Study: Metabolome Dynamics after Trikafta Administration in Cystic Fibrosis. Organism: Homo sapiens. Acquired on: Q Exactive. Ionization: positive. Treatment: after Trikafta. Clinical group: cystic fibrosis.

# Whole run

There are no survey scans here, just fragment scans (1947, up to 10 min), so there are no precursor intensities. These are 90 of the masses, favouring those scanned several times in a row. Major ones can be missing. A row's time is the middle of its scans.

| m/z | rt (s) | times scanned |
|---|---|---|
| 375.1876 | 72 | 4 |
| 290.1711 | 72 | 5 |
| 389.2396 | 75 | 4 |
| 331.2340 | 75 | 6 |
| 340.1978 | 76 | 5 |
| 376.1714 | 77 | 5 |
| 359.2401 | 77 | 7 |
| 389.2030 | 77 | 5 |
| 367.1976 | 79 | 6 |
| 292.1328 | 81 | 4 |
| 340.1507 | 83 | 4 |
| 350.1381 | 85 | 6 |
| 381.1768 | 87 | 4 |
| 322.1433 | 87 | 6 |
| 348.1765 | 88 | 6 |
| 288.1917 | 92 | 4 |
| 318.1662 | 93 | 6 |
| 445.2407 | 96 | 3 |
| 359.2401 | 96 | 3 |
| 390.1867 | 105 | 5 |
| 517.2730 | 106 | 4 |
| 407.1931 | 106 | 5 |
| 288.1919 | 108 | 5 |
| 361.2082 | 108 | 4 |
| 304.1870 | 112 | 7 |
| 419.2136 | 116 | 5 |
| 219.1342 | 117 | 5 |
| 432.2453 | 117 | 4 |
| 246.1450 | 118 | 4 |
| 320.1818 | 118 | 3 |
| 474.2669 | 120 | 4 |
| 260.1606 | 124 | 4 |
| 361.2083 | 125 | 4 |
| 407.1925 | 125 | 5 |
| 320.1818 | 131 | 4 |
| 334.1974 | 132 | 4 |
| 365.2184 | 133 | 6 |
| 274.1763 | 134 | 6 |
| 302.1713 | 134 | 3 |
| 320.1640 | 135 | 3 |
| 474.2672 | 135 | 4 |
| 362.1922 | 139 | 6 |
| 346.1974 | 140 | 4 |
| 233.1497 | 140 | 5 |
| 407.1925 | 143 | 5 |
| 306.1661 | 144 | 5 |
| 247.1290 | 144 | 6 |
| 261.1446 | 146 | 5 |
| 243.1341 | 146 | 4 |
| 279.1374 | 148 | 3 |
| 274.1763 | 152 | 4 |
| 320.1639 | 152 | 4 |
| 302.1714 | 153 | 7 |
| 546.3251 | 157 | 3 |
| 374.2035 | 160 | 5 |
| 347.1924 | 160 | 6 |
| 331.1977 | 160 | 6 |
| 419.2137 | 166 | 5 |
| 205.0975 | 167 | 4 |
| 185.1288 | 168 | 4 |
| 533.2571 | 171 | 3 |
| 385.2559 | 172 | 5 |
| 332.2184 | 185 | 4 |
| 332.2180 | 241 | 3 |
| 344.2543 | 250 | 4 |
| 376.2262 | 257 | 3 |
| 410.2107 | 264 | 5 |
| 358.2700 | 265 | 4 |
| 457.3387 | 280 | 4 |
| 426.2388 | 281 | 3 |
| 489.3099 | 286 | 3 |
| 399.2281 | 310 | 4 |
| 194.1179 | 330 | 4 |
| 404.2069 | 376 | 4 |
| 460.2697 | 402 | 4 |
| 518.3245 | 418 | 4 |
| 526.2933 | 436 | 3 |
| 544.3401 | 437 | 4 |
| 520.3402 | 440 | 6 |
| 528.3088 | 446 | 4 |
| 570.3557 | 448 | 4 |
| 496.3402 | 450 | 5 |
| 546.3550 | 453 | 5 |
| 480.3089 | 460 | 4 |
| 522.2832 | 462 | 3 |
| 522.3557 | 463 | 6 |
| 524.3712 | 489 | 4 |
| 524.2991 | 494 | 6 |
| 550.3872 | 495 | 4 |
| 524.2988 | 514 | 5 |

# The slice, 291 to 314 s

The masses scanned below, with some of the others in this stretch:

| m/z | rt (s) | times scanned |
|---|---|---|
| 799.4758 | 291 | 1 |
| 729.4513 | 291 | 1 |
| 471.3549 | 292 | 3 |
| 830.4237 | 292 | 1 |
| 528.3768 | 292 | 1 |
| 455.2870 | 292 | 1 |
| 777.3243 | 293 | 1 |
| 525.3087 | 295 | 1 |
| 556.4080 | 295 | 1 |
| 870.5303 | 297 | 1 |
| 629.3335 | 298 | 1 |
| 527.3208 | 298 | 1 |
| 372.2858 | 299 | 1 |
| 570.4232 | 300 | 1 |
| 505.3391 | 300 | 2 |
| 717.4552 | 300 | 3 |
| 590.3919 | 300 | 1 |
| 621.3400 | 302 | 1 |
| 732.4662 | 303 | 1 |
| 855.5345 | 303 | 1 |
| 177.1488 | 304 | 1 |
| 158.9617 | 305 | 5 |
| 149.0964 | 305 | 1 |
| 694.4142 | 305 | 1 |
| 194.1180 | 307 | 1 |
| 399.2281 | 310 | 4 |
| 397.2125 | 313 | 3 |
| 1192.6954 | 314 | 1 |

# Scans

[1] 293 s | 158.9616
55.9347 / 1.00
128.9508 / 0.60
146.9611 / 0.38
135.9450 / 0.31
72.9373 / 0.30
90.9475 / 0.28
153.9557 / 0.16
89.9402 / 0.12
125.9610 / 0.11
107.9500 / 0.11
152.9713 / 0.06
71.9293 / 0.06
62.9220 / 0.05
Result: Likely salt cluster ion. (p = 0.80)

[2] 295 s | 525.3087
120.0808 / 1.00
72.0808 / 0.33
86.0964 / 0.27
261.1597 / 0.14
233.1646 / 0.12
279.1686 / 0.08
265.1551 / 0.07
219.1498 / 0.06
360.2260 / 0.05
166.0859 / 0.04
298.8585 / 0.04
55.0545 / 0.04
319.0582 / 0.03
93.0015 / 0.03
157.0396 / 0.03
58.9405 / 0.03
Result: Ion C29H41N4O5+, likely [M+H]+ of C29H40N4O5; structure open. (p = 0.98).
Peaks:
m/z 265.1551 C14H21N2O3+
m/z 261.1597 C15H21N2O2+
m/z 233.1646 C14H21N2O+
m/z 219.1498 C13H19N2O+
m/z 166.0859 C9H12NO2+
m/z 120.0808 C8H10N+
m/z 86.0964 C5H12N+
m/z 72.0808 C4H10N+

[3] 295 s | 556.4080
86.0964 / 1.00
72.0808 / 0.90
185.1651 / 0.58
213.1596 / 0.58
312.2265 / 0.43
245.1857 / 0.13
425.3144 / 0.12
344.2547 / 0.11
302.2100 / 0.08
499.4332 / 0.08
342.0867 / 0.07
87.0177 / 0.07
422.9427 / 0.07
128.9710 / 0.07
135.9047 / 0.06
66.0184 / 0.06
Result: Ion C28H54N5O6+, likely [M+H]+ of C28H53N5O6; structure open. (p = 0.95).
Peaks:
m/z 344.2547 C17H34N3O4+
m/z 245.1857 C12H25N2O3+
m/z 213.1596 C11H21N2O2+
m/z 185.1651 C10H21N2O+
m/z 86.0964 C5H12N+
m/z 72.0808 C4H10N+

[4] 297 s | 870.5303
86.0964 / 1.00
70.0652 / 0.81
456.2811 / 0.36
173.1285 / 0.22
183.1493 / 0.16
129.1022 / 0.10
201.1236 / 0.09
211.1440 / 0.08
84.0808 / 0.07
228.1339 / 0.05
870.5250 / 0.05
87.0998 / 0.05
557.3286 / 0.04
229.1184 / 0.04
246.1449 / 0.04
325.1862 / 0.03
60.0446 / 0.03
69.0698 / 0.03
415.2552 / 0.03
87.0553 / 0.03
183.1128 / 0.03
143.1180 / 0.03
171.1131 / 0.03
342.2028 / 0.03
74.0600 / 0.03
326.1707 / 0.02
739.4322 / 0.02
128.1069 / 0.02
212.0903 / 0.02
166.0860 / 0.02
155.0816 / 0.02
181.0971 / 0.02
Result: Fragments with one fitting formula: 173.1285 C8H17N2O2+, 129.1022 C6H13N2O+, 86.0964 C5H12N+, 84.0808 C5H10N+, 70.0652 C4H8N+.

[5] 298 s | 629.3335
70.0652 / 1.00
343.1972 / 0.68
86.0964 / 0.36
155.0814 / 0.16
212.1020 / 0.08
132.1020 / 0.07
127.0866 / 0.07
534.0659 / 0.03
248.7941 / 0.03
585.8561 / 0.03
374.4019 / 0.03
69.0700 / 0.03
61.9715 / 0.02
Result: Candidate ion formulas, none certain: C36H45N4O6+ 0.12. Fragments with one fitting formula: 155.0814 C7H11N2O2+, 132.1020 C6H14NO2+, 127.0866 C6H11N2O+, 86.0964 C5H12N+, 70.0652 C4H8N+.

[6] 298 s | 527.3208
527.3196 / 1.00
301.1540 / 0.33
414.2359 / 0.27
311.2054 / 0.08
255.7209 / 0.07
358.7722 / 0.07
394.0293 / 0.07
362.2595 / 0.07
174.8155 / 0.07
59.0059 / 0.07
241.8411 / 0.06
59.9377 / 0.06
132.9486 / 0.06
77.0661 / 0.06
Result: Ion C27H44N4NaO5+, likely [M+Na]+ of C27H44N4O5; structure open. This ion alone may not settle the call. (p = 0.93).
Peaks:
m/z 527.3196 C27H44N4NaO5+ precursor
m/z 414.2359 C21H33N3NaO4+
m/z 362.2595 C24H32N3+
m/z 311.2054 C13H28N4NaO3+
m/z 301.1540 C17H21N2O3+

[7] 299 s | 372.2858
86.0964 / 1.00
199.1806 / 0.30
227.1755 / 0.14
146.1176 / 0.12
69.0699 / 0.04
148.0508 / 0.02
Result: Ion C19H38N3O4+, likely [M+H]+ of C19H37N3O4; structure open. (p = 0.99).
Peaks:
m/z 227.1755 C12H23N2O2+
m/z 199.1806 C11H23N2O+
m/z 146.1176 C7H16NO2+
m/z 86.0964 C5H12N+

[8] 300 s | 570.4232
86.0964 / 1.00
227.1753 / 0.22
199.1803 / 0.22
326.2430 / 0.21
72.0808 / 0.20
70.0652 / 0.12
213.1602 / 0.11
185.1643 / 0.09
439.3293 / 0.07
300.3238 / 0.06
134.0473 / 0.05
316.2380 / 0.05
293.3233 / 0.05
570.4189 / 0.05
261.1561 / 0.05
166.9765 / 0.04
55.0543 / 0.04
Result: Ion C29H56N5O6+, likely [M+H]+ of C29H55N5O6; structure open. (p = 0.97).
Peaks:
m/z 570.4189 C29H56N5O6+ precursor
m/z 326.2430 C17H32N3O3+
m/z 261.1561 C10H21N4O4+
m/z 227.1753 C12H23N2O2+
m/z 213.1602 C11H21N2O2+
m/z 199.1803 C11H23N2O+
m/z 185.1643 C10H21N2O+
m/z 86.0964 C5H12N+
m/z 72.0808 C4H10N+
m/z 70.0652 C4H8N+

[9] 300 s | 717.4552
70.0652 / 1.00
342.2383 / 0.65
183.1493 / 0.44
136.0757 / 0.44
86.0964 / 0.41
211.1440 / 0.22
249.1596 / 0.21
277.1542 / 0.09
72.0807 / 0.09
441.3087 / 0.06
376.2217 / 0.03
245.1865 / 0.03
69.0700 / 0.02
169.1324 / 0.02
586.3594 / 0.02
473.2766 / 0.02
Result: Ion C37H61N6O8+, likely [M+H]+ of C37H60N6O8; structure open. (p = 0.99). Class: Carboxylic acids and derivatives.
Peaks:
m/z 342.2383 C17H32N3O4+
m/z 277.1542 C15H21N2O3+
m/z 249.1596 C14H21N2O2+
m/z 211.1440 C11H19N2O2+
m/z 183.1493 C10H19N2O+
m/z 136.0757 C8H10NO+
m/z 86.0964 C5H12N+
m/z 72.0807 C4H10N+
m/z 70.0652 C4H8N+

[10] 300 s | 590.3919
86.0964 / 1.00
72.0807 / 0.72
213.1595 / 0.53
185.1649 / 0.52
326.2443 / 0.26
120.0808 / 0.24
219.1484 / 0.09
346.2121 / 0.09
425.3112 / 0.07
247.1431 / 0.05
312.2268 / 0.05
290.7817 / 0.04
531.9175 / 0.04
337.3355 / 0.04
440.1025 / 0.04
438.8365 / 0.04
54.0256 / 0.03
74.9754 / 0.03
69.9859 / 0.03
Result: Ion C31H52N5O6+, likely [M+H]+ of C31H51N5O6; structure open. (p = 0.99).
Peaks:
m/z 425.3112 C22H41N4O4+
m/z 346.2121 C19H28N3O3+
m/z 326.2443 C17H32N3O3+
m/z 219.1484 C13H19N2O+
m/z 213.1595 C11H21N2O2+
m/z 185.1649 C10H21N2O+
m/z 120.0808 C8H10N+
m/z 86.0964 C5H12N+
m/z 72.0807 C4H10N+

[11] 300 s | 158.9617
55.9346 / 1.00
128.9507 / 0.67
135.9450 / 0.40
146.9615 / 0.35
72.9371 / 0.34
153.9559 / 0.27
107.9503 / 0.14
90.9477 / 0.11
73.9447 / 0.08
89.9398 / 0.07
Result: Likely salt cluster ion. (p = 0.80)

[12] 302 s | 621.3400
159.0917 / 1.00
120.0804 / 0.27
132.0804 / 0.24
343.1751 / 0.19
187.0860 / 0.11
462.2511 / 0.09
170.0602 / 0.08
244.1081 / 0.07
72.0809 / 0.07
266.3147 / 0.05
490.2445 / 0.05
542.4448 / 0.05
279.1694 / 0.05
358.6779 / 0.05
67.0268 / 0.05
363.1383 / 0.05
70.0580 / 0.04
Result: Tentative composition C33H45N6O6+. (p = 0.79).
Candidates for C33H44N6O6 [M+H]+, with the chance of each:
COC(=O)C(Cc1ccccc1)NC(=O)C(C)NC(=O)C(CC(C)C)NC(=O)C(C)NC(=O)C(N)Cc1c[nH]c2ccccc12, p=11%
none of these, p=89%
Peaks:
m/z 490.2445 C27H32N5O4+
m/z 244.1081 C13H14N3O2+
m/z 187.0860 C11H11N2O+
m/z 170.0602 C11H8NO+
m/z 159.0917 C10H11N2+
m/z 132.0804 C9H10N+
m/z 120.0804 C8H10N+
m/z 72.0809 C4H10N+

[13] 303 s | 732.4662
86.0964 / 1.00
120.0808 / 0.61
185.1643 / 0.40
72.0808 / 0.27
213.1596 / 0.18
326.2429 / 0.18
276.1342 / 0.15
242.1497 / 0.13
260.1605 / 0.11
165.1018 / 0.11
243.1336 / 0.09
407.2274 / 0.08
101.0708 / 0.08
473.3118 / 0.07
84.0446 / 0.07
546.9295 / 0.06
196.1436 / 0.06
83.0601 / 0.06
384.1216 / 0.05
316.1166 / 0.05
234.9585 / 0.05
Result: Tentative composition C37H62N7O8+. (p = 0.60).
Peaks:
m/z 276.1342 C14H18N3O3+
m/z 260.1605 C11H22N3O4+
m/z 243.1336 C11H19N2O4+
m/z 242.1497 C11H20N3O3+
m/z 213.1596 C11H21N2O2+
m/z 196.1436 C10H18N3O+
m/z 185.1643 C10H21N2O+
m/z 165.1018 C9H13N2O+
m/z 120.0808 C8H10N+
m/z 101.0708 C4H9N2O+
m/z 86.0964 C5H12N+
m/z 84.0446 C4H6NO+
m/z 83.0601 C4H7N2+
m/z 72.0808 C4H10N+

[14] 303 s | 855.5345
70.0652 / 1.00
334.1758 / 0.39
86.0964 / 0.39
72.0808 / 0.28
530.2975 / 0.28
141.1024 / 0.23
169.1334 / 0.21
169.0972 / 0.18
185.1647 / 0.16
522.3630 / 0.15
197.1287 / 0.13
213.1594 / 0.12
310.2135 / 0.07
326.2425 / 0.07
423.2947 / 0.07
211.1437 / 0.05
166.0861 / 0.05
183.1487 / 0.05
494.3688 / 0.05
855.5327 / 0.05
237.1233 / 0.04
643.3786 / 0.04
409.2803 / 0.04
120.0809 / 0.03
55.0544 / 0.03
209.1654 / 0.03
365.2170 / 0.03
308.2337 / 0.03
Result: Fragments with one fitting formula: 169.1334 C9H17N2O+, 169.0972 C8H13N2O2+, 141.1024 C7H13N2O+, 86.0964 C5H12N+, 72.0808 C4H10N+, 70.0652 C4H8N+.

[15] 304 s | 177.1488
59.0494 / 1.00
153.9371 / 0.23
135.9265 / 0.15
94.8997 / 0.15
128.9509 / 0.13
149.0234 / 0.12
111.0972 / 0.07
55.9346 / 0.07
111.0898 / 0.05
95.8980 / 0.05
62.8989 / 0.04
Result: Tentative composition C9H21O3+. (p = 0.53).
Peaks:
m/z 59.0494 C3H7O+

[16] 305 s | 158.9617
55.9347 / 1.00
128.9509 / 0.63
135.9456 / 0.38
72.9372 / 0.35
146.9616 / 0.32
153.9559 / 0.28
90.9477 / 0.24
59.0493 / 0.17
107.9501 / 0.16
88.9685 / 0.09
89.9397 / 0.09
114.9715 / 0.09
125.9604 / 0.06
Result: Likely salt cluster ion. (p = 0.80)

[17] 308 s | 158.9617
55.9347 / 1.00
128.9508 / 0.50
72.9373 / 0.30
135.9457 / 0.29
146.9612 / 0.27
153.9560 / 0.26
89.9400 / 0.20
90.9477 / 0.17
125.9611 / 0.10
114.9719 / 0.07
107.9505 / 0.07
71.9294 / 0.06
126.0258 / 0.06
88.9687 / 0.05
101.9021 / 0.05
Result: Likely salt cluster ion. (p = 0.80)

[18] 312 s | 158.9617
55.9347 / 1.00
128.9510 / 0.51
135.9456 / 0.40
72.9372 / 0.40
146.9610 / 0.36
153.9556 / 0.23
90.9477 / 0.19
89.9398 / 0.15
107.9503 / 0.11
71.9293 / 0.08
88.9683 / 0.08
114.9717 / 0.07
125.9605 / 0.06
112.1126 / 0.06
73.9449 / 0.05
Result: Likely salt cluster ion. (p = 0.80)

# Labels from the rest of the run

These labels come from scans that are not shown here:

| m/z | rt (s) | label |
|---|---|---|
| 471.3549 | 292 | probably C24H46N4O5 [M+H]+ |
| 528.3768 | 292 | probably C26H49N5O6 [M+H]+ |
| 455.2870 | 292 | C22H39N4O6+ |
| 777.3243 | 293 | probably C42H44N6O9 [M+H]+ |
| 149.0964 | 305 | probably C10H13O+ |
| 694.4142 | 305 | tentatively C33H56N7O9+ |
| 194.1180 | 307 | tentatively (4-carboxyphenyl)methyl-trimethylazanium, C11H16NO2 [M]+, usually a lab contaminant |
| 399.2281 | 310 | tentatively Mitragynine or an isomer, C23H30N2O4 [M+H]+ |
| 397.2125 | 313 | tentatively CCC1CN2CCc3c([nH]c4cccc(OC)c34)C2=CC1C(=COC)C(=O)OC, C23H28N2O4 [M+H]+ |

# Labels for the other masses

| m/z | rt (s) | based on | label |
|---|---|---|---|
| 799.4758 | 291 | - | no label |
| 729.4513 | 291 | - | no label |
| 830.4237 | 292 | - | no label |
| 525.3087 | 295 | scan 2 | probably C29H40N4O5 [M+H]+ |
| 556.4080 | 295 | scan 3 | probably C28H53N5O6 [M+H]+ |
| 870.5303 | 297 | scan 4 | no label |
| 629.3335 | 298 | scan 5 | no label |
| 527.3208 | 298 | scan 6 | probably C27H44N4O5 [M+Na]+ |
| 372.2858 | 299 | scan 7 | probably C19H37N3O4 [M+H]+ |
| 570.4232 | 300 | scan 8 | probably C29H55N5O6 [M+H]+ |
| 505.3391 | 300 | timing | probably [M+H]+ of the molecule that gives 527.3208 (C27H44N4O5) |
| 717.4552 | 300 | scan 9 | probably C37H60N6O8 [M+H]+ |
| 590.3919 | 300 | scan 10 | probably C31H51N5O6 [M+H]+ |
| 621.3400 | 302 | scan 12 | tentatively C33H45N6O6+ |
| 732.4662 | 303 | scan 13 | tentatively C37H62N7O8+ |
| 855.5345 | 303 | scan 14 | no label |
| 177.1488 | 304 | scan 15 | tentatively C9H21O3+ |
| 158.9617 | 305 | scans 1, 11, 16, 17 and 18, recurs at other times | probably a salt cluster ion (perhaps background, or a peak's tail) |
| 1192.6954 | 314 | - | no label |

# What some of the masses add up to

- At 298 s, 2 masses probably come from one molecule, C27H44N4O5: 527.3208 [M+Na]+ and 505.3391 [M+H]+.